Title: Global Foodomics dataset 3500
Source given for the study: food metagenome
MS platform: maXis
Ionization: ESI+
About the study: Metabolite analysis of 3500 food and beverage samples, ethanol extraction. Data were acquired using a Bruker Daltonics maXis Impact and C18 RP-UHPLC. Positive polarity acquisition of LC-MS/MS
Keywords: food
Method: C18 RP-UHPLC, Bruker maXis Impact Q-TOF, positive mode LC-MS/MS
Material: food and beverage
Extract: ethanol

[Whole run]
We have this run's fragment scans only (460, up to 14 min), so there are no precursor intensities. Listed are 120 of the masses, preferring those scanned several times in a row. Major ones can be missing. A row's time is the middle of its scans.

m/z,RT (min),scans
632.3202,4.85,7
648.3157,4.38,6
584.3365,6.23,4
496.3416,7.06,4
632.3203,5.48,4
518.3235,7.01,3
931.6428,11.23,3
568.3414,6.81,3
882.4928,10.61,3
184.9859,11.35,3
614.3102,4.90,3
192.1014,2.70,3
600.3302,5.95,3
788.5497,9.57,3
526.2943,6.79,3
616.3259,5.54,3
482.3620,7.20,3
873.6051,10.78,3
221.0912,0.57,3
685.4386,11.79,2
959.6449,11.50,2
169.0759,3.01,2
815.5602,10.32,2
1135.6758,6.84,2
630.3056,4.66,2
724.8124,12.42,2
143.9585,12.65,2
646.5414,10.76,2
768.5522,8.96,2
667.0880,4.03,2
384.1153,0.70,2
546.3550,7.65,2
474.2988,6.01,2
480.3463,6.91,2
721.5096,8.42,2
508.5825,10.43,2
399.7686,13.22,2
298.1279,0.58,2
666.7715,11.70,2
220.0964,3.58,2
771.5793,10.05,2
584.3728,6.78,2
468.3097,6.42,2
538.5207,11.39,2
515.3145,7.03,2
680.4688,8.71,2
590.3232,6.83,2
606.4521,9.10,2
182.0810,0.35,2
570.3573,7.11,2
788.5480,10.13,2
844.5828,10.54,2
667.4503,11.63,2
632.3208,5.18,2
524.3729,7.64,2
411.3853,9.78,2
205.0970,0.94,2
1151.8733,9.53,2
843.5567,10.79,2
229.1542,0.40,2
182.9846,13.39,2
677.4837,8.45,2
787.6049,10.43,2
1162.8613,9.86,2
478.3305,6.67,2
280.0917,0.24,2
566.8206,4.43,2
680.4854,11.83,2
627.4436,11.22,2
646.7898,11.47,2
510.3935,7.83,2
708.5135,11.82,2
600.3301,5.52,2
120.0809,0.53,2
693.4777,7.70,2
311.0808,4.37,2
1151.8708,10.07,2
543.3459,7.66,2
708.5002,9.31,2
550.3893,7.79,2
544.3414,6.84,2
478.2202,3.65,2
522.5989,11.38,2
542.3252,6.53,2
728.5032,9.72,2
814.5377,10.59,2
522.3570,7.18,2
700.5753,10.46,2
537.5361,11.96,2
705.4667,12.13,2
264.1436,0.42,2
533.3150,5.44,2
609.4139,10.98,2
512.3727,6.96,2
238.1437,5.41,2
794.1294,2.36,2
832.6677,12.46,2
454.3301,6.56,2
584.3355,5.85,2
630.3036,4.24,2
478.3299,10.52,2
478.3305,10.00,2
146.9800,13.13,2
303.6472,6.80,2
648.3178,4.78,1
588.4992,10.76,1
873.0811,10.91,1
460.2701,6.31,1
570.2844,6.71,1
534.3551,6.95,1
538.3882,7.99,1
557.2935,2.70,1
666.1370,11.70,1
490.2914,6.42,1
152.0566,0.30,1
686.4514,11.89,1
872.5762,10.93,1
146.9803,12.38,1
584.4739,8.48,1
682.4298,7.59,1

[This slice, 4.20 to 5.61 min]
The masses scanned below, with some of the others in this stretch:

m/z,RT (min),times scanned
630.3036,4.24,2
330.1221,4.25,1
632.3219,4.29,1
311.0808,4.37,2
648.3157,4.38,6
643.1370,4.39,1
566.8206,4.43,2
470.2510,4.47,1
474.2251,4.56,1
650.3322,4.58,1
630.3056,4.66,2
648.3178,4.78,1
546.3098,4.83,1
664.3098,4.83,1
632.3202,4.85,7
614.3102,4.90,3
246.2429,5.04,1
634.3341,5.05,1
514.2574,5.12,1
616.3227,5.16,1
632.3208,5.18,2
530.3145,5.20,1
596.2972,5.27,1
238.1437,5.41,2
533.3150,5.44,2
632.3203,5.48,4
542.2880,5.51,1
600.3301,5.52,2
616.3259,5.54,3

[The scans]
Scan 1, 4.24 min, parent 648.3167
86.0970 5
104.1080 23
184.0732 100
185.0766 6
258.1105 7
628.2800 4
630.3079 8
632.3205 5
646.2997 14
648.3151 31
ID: Fragments with one fitting formula: 104.1080 C5H14NO+, 86.0970 C5H12N+. Commonly read as 104.1080 (choline), though other structures fit.

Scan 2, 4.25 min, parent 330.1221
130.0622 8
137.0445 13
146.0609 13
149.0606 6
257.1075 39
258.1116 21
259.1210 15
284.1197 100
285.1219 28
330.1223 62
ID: C20H16N3O2+; most likely C20H15N3O2 as [M+H]+. No structure assigned. (p = 0.80).
Structure candidates for C20H15N3O2 [M+H]+, most likely first: O=C(O)C1Cc2c([nH]c3ccccc23)C(c2c[nH]c3ccccc23)=N1 (in silico) (0.16); O=C1NC(O)C2=C1N1c3ccccc3CC1c1[nH]c3ccccc3c12 (0.06); something else (0.78)
Peak assignments: m/z 130.0622 C4H8N3O2+; m/z 146.0609 C9H8NO+; m/z 149.0606 C9H9O2+; m/z 257.1075 C18H13N2+ loss of C2H3NO2; m/z 284.1197 C19H14N3+ loss of CH2O2; m/z 330.1223 C20H16N3O2+ (precursor)

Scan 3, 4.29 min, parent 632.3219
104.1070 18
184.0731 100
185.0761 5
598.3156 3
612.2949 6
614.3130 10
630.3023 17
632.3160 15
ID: Ion formula probably C30H51NO11P+. (p = 0.73).
Peak assignments: m/z 104.1070 C5H14NO+; m/z 614.3130 C30H49NO10P+ loss of H2O; m/z 632.3160 C30H51NO11P+ (precursor)

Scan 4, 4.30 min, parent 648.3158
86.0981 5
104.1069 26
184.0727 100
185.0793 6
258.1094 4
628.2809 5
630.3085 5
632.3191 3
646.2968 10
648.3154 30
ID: Ranked ion formulas (unconfirmed): C35H47NNaO9+ 0.64. If right, neutral C35H47NO9, [M+Na]+. Under C35H47NNaO9+: assigned product ions: 630.3085 C35H45NNaO8+, 185.0793 C7H14NaO4+, 104.1069 C5H14NO+.

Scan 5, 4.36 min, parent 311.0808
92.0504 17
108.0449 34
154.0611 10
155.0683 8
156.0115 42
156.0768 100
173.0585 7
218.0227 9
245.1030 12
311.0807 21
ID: Likely Sulfadimethoxine, COc1cc(NS(=O)(=O)c2ccc(N)cc2)nc(OC)n1 (C12H14N4O4S, [M+H]+). (p = 0.79). Likely class: Benzene and substituted derivatives.
Structure candidates for C12H14N4O4S [M+H]+, most likely first: Sulfadimethoxine, COc1cc(NS(=O)(=O)c2ccc(N)cc2)nc(OC)n1 (0.79); sulphamoprine, COc1cc(OC)nc(NS(=O)(=O)c2ccc(N)cc2)n1 (0.09); Sulfadoxine, COc1ncnc(NS(=O)(=O)c2ccc(N)cc2)c1OC (0.05); something else (0.07)
Peak assignments: m/z 92.0504 C6H6N+; m/z 108.0449 C6H6NO+; m/z 154.0611 C6H8N3O2+; m/z 156.0115 C6H6NO2S+; m/z 156.0768 C6H10N3O2+; m/z 218.0227 C6H8N3O4S+ loss of C6H7N; m/z 245.1030 C12H13N4O2+ loss of H2O2S; m/z 311.0807 C12H15N4O4S+ (precursor)

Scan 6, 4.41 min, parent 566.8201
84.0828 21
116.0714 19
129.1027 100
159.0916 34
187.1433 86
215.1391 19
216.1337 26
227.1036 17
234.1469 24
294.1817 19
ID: Fragments with one fitting formula: 159.0916 C10H11N2+, 129.1027 C6H13N2O+, 116.0714 C5H10NO2+. Commonly read as 159.0916 (tryptophan immonium), though other structures fit.

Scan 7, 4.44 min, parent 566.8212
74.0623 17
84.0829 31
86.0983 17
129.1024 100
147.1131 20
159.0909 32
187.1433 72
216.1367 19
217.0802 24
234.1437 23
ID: Fragments with one fitting formula: 147.1131 C6H15N2O2+.

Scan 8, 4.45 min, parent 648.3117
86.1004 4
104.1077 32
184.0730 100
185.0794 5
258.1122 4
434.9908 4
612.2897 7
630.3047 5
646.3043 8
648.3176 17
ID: Fragments with one fitting formula: 104.1077 C5H14NO+. Commonly read as 104.1077 (choline), though other structures fit.

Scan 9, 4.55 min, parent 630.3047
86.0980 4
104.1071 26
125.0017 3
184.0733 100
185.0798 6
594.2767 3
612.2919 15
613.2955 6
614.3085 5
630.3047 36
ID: Losses from the precursor: H2O to 612.2919. Fragments with one fitting formula: 104.1071 C5H14NO+. Commonly read as 104.1071 (choline), though other structures fit.

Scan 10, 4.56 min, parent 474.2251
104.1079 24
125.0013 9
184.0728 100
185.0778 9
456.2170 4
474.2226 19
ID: Ion formula probably C22H37NO8P+. (p = 0.73).
Structure candidates for C22H37NO8P [M+H]+, most likely first: CCC=CC=CC(=O)OCC(COP(=O)(O)OCC[N+](C)(C)C)OC(=O)C=CC=CCC (0.36); something else (0.64)
Peak assignments: m/z 104.1079 C5H14NO+; m/z 474.2226 C22H37NO8P+ (precursor)

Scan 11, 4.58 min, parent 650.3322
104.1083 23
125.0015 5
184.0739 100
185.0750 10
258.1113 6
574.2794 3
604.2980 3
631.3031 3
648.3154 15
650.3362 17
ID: Ion formula probably C30H53NO12P+. (p = 0.81).
Peak assignments: m/z 258.1113 C8H21NO6P+; m/z 650.3362 C30H53NO12P+ (precursor)

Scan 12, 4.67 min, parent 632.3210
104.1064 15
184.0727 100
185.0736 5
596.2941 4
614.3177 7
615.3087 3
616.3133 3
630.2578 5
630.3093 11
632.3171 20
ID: Ion formula probably C30H51NO11P+. (p = 0.73).
Peak assignments: m/z 104.1064 C5H14NO+; m/z 632.3171 C30H51NO11P+ (precursor)

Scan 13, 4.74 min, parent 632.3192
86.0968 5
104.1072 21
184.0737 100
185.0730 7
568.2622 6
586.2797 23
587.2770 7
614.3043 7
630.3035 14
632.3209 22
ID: Ion formula probably C30H51NO11P+. (p = 0.73).
Peak assignments: m/z 86.0968 C5H12N+; m/z 104.1072 C5H14NO+; m/z 586.2797 C28H45NO10P+ loss of C2H6O; m/z 632.3209 C30H51NO11P+ (precursor)

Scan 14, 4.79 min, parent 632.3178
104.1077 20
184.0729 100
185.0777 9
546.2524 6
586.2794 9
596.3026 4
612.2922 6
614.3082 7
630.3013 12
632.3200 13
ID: Ion formula probably C30H51NO11P+. (p = 0.73).
Peak assignments: m/z 104.1077 C5H14NO+; m/z 586.2794 C28H45NO10P+ loss of C2H6O; m/z 614.3082 C30H49NO10P+ loss of H2O; m/z 632.3200 C30H51NO11P+ (precursor)

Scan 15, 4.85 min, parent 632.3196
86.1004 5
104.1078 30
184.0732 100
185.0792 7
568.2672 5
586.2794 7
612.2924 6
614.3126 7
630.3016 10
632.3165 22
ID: Ion formula probably C30H51NO11P+. (p = 0.73).
Peak assignments: m/z 104.1078 C5H14NO+; m/z 568.2672 C28H43NO9P+; m/z 586.2794 C28H45NO10P+ loss of C2H6O; m/z 614.3126 C30H49NO10P+ loss of H2O; m/z 632.3165 C30H51NO11P+ (precursor)

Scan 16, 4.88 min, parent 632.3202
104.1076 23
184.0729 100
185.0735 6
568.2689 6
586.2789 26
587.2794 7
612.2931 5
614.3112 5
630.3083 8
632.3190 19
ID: Ion formula probably C30H51NO11P+. (p = 0.73).
Peak assignments: m/z 104.1076 C5H14NO+; m/z 568.2689 C28H43NO9P+; m/z 586.2789 C28H45NO10P+ loss of C2H6O; m/z 614.3112 C30H49NO10P+ loss of H2O; m/z 632.3190 C30H51NO11P+ (precursor)

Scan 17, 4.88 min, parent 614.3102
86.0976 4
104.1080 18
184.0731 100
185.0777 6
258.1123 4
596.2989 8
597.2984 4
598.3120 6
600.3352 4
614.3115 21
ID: Ion formula probably C30H49NO10P+. This ion alone may not settle the call. (p = 0.70).
Peak assignments: m/z 104.1080 C5H14NO+; m/z 596.2989 C30H47NO9P+ loss of H2O; m/z 614.3115 C30H49NO10P+ (precursor)

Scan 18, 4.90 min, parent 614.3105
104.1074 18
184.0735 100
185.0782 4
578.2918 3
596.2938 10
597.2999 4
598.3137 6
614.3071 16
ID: Ion formula probably C30H49NO10P+. This ion alone may not settle the call. (p = 0.72).
Peak assignments: m/z 104.1074 C5H14NO+; m/z 614.3071 C30H49NO10P+ (precursor)

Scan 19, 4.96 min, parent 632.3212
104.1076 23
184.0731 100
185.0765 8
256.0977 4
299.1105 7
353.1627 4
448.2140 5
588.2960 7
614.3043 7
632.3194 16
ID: Ion formula probably C30H51NO11P+. (p = 0.73).
Peak assignments: m/z 104.1076 C5H14NO+; m/z 256.0977 C15H14NO3+; m/z 588.2960 C28H47NO10P+ loss of C2H4O; m/z 632.3194 C30H51NO11P+ (precursor)

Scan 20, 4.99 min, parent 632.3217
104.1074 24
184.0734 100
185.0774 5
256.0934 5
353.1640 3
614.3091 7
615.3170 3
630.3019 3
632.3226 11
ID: Ion formula probably C30H51NO11P+. (p = 0.73).
Peak assignments: m/z 104.1074 C5H14NO+; m/z 614.3091 C30H49NO10P+ loss of H2O; m/z 632.3226 C30H51NO11P+ (precursor)

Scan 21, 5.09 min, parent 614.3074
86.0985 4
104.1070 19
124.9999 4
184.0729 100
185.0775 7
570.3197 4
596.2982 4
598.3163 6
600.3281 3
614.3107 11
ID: Fragments with one fitting formula: 104.1070 C5H14NO+. Commonly read as 104.1070 (choline), though other structures fit. Ranked ion formulas (unconfirmed): C32H44N3O9+ 0.09.

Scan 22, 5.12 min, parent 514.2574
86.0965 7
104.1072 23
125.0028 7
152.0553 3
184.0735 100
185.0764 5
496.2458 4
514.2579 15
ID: Fragments with one fitting formula: 104.1072 C5H14NO+, 86.0965 C5H12N+. Commonly read as 104.1072 (choline), though other structures fit.

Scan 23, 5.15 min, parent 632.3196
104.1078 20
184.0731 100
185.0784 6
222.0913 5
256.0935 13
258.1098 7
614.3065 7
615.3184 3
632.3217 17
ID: Ion formula probably C30H51NO11P+. (p = 0.73).
Peak assignments: m/z 104.1078 C5H14NO+; m/z 222.0913 C15H12NO+; m/z 256.0935 C12H16O6+•; m/z 258.1098 C8H21NO6P+; m/z 632.3217 C30H51NO11P+ (precursor)

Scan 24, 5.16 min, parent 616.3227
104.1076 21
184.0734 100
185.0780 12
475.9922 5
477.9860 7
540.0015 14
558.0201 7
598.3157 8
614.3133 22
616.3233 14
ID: C30H51NO10P+; most likely C30H50NO10P as [M+H]+. No structure assigned. (p = 0.75).
Peak assignments: m/z 104.1076 C5H14NO+; m/z 598.3157 C30H49NO9P+ loss of H2O; m/z 616.3233 C30H51NO10P+ (precursor)

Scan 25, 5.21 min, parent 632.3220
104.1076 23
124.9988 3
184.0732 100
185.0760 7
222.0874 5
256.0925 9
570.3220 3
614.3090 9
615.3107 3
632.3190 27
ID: Ion formula probably C30H51NO11P+. (p = 0.73).
Peak assignments: m/z 104.1076 C5H14NO+; m/z 614.3090 C30H49NO10P+ loss of H2O; m/z 632.3190 C30H51NO11P+ (precursor)

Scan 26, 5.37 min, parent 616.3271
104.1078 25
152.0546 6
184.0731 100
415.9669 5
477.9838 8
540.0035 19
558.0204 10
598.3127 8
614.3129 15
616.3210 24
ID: C30H51NO10P+; most likely C30H50NO10P as [M+H]+. No structure assigned. (p = 0.75). Likely class: Glycerophospholipids.
Peak assignments: m/z 104.1078 C5H14NO+; m/z 598.3127 C30H49NO9P+ loss of H2O; m/z 616.3210 C30H51NO10P+ (precursor)

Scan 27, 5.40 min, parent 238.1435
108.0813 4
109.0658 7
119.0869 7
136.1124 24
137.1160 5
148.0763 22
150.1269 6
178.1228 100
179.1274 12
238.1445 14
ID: C13H20NO3+; most likely C13H19NO3 as [M+H]+. No structure assigned. (p = 0.85).
Peak assignments: m/z 108.0813 C7H10N+; m/z 109.0658 C7H9O+; m/z 136.1124 C9H14N+; m/z 148.0763 C9H10NO+ loss of C4H10O2; m/z 178.1228 C11H16NO+ loss of C2H4O2; m/z 238.1445 C13H20NO3+ (precursor)

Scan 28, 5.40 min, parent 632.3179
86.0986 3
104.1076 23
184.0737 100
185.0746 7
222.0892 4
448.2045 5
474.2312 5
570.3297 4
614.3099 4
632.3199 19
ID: Ion formula probably C30H51NO11P+. (p = 0.73).
Peak assignments: m/z 104.1076 C5H14NO+; m/z 614.3099 C30H49NO10P+ loss of H2O; m/z 632.3199 C30H51NO11P+ (precursor)

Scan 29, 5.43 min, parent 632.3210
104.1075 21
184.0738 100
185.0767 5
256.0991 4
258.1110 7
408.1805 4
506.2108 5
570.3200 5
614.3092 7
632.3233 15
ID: Ion formula probably C30H51NO11P+. (p = 0.73).
Peak assignments: m/z 104.1075 C5H14NO+; m/z 258.1110 C8H21NO6P+; m/z 408.1805 C17H31NO8P+; m/z 570.3200 C29H49NO8P+ loss of CH2O3; m/z 614.3092 C30H49NO10P+ loss of H2O; m/z 632.3233 C30H51NO11P+ (precursor)

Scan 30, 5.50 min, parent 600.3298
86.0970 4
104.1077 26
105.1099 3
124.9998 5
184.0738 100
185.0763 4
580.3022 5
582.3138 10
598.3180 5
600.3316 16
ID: C30H51NO9P+; most likely C30H50NO9P as [M+H]+. No structure assigned. (p = 0.71).
Peak assignments: m/z 86.0970 C5H12N+; m/z 104.1077 C5H14NO+; m/z 124.9998 C2H6O4P+; m/z 600.3316 C30H51NO9P+ (precursor)

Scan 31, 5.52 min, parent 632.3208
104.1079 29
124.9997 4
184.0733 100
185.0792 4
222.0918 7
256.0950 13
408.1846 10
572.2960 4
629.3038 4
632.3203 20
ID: Ion formula probably C30H51NO11P+. (p = 0.73).
Peak assignments: m/z 104.1079 C5H14NO+; m/z 124.9997 C2H6O4P+; m/z 222.0918 C15H12NO+; m/z 256.0950 C8H19NO6P+; m/z 632.3203 C30H51NO11P+ (precursor)

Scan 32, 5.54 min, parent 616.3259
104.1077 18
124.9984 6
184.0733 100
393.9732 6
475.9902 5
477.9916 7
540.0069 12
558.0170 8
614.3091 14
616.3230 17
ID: C30H51NO10P+; most likely C30H50NO10P as [M+H]+. No structure assigned. (p = 0.76).
Peak assignments: m/z 104.1077 C5H14NO+; m/z 616.3230 C30H51NO10P+ (precursor)

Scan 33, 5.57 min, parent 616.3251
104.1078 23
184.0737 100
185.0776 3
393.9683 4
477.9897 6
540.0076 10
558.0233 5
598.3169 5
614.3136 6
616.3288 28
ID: C30H51NO10P+; most likely C30H50NO10P as [M+H]+. No structure assigned. (p = 0.76).
Peak assignments: m/z 104.1078 C5H14NO+; m/z 598.3169 C30H49NO9P+ loss of H2O; m/z 616.3288 C30H51NO10P+ (precursor)

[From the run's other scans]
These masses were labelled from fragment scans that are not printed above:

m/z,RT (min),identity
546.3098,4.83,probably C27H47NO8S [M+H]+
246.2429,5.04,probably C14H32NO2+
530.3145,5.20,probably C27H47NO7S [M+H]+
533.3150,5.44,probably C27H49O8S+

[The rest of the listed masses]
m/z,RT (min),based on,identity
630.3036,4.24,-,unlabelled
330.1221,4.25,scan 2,probably C20H15N3O2 [M+H]+
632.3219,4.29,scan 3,tentatively C30H51NO11P+
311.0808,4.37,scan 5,"likely Sulfadimethoxine, C12H14N4O4S [M+H]+, often an added standard"
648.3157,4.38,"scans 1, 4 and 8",unlabelled
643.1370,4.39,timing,"probably [2M+Na]+ of the molecule that gives 311.0808 (likely Sulfadimethoxine), often an added standard"
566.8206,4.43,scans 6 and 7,unlabelled
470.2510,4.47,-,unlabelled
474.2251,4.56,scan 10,tentatively C22H37NO8P+
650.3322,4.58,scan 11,tentatively C30H53NO12P+
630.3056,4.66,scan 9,unlabelled
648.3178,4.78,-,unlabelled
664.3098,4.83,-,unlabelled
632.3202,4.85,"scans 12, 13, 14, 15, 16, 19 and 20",tentatively C30H51NO11P+
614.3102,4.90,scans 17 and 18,tentatively C30H49NO10P+
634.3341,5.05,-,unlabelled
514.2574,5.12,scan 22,unlabelled
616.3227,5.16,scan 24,probably C30H50NO10P [M+H]+
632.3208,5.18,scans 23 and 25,tentatively C30H51NO11P+
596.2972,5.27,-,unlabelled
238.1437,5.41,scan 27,probably C13H19NO3 [M+H]+
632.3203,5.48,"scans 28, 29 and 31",tentatively C30H51NO11P+
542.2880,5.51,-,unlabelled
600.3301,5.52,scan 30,probably C30H50NO9P [M+H]+
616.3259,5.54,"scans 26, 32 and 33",probably C30H50NO10P [M+H]+

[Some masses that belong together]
- At 4.37 min, 2 masses probably come from one molecule, likely Sulfadimethoxine (C12H14N4O4S), often an added standard: 311.0808 [M+H]+ and 643.1370 [2M+Na]+.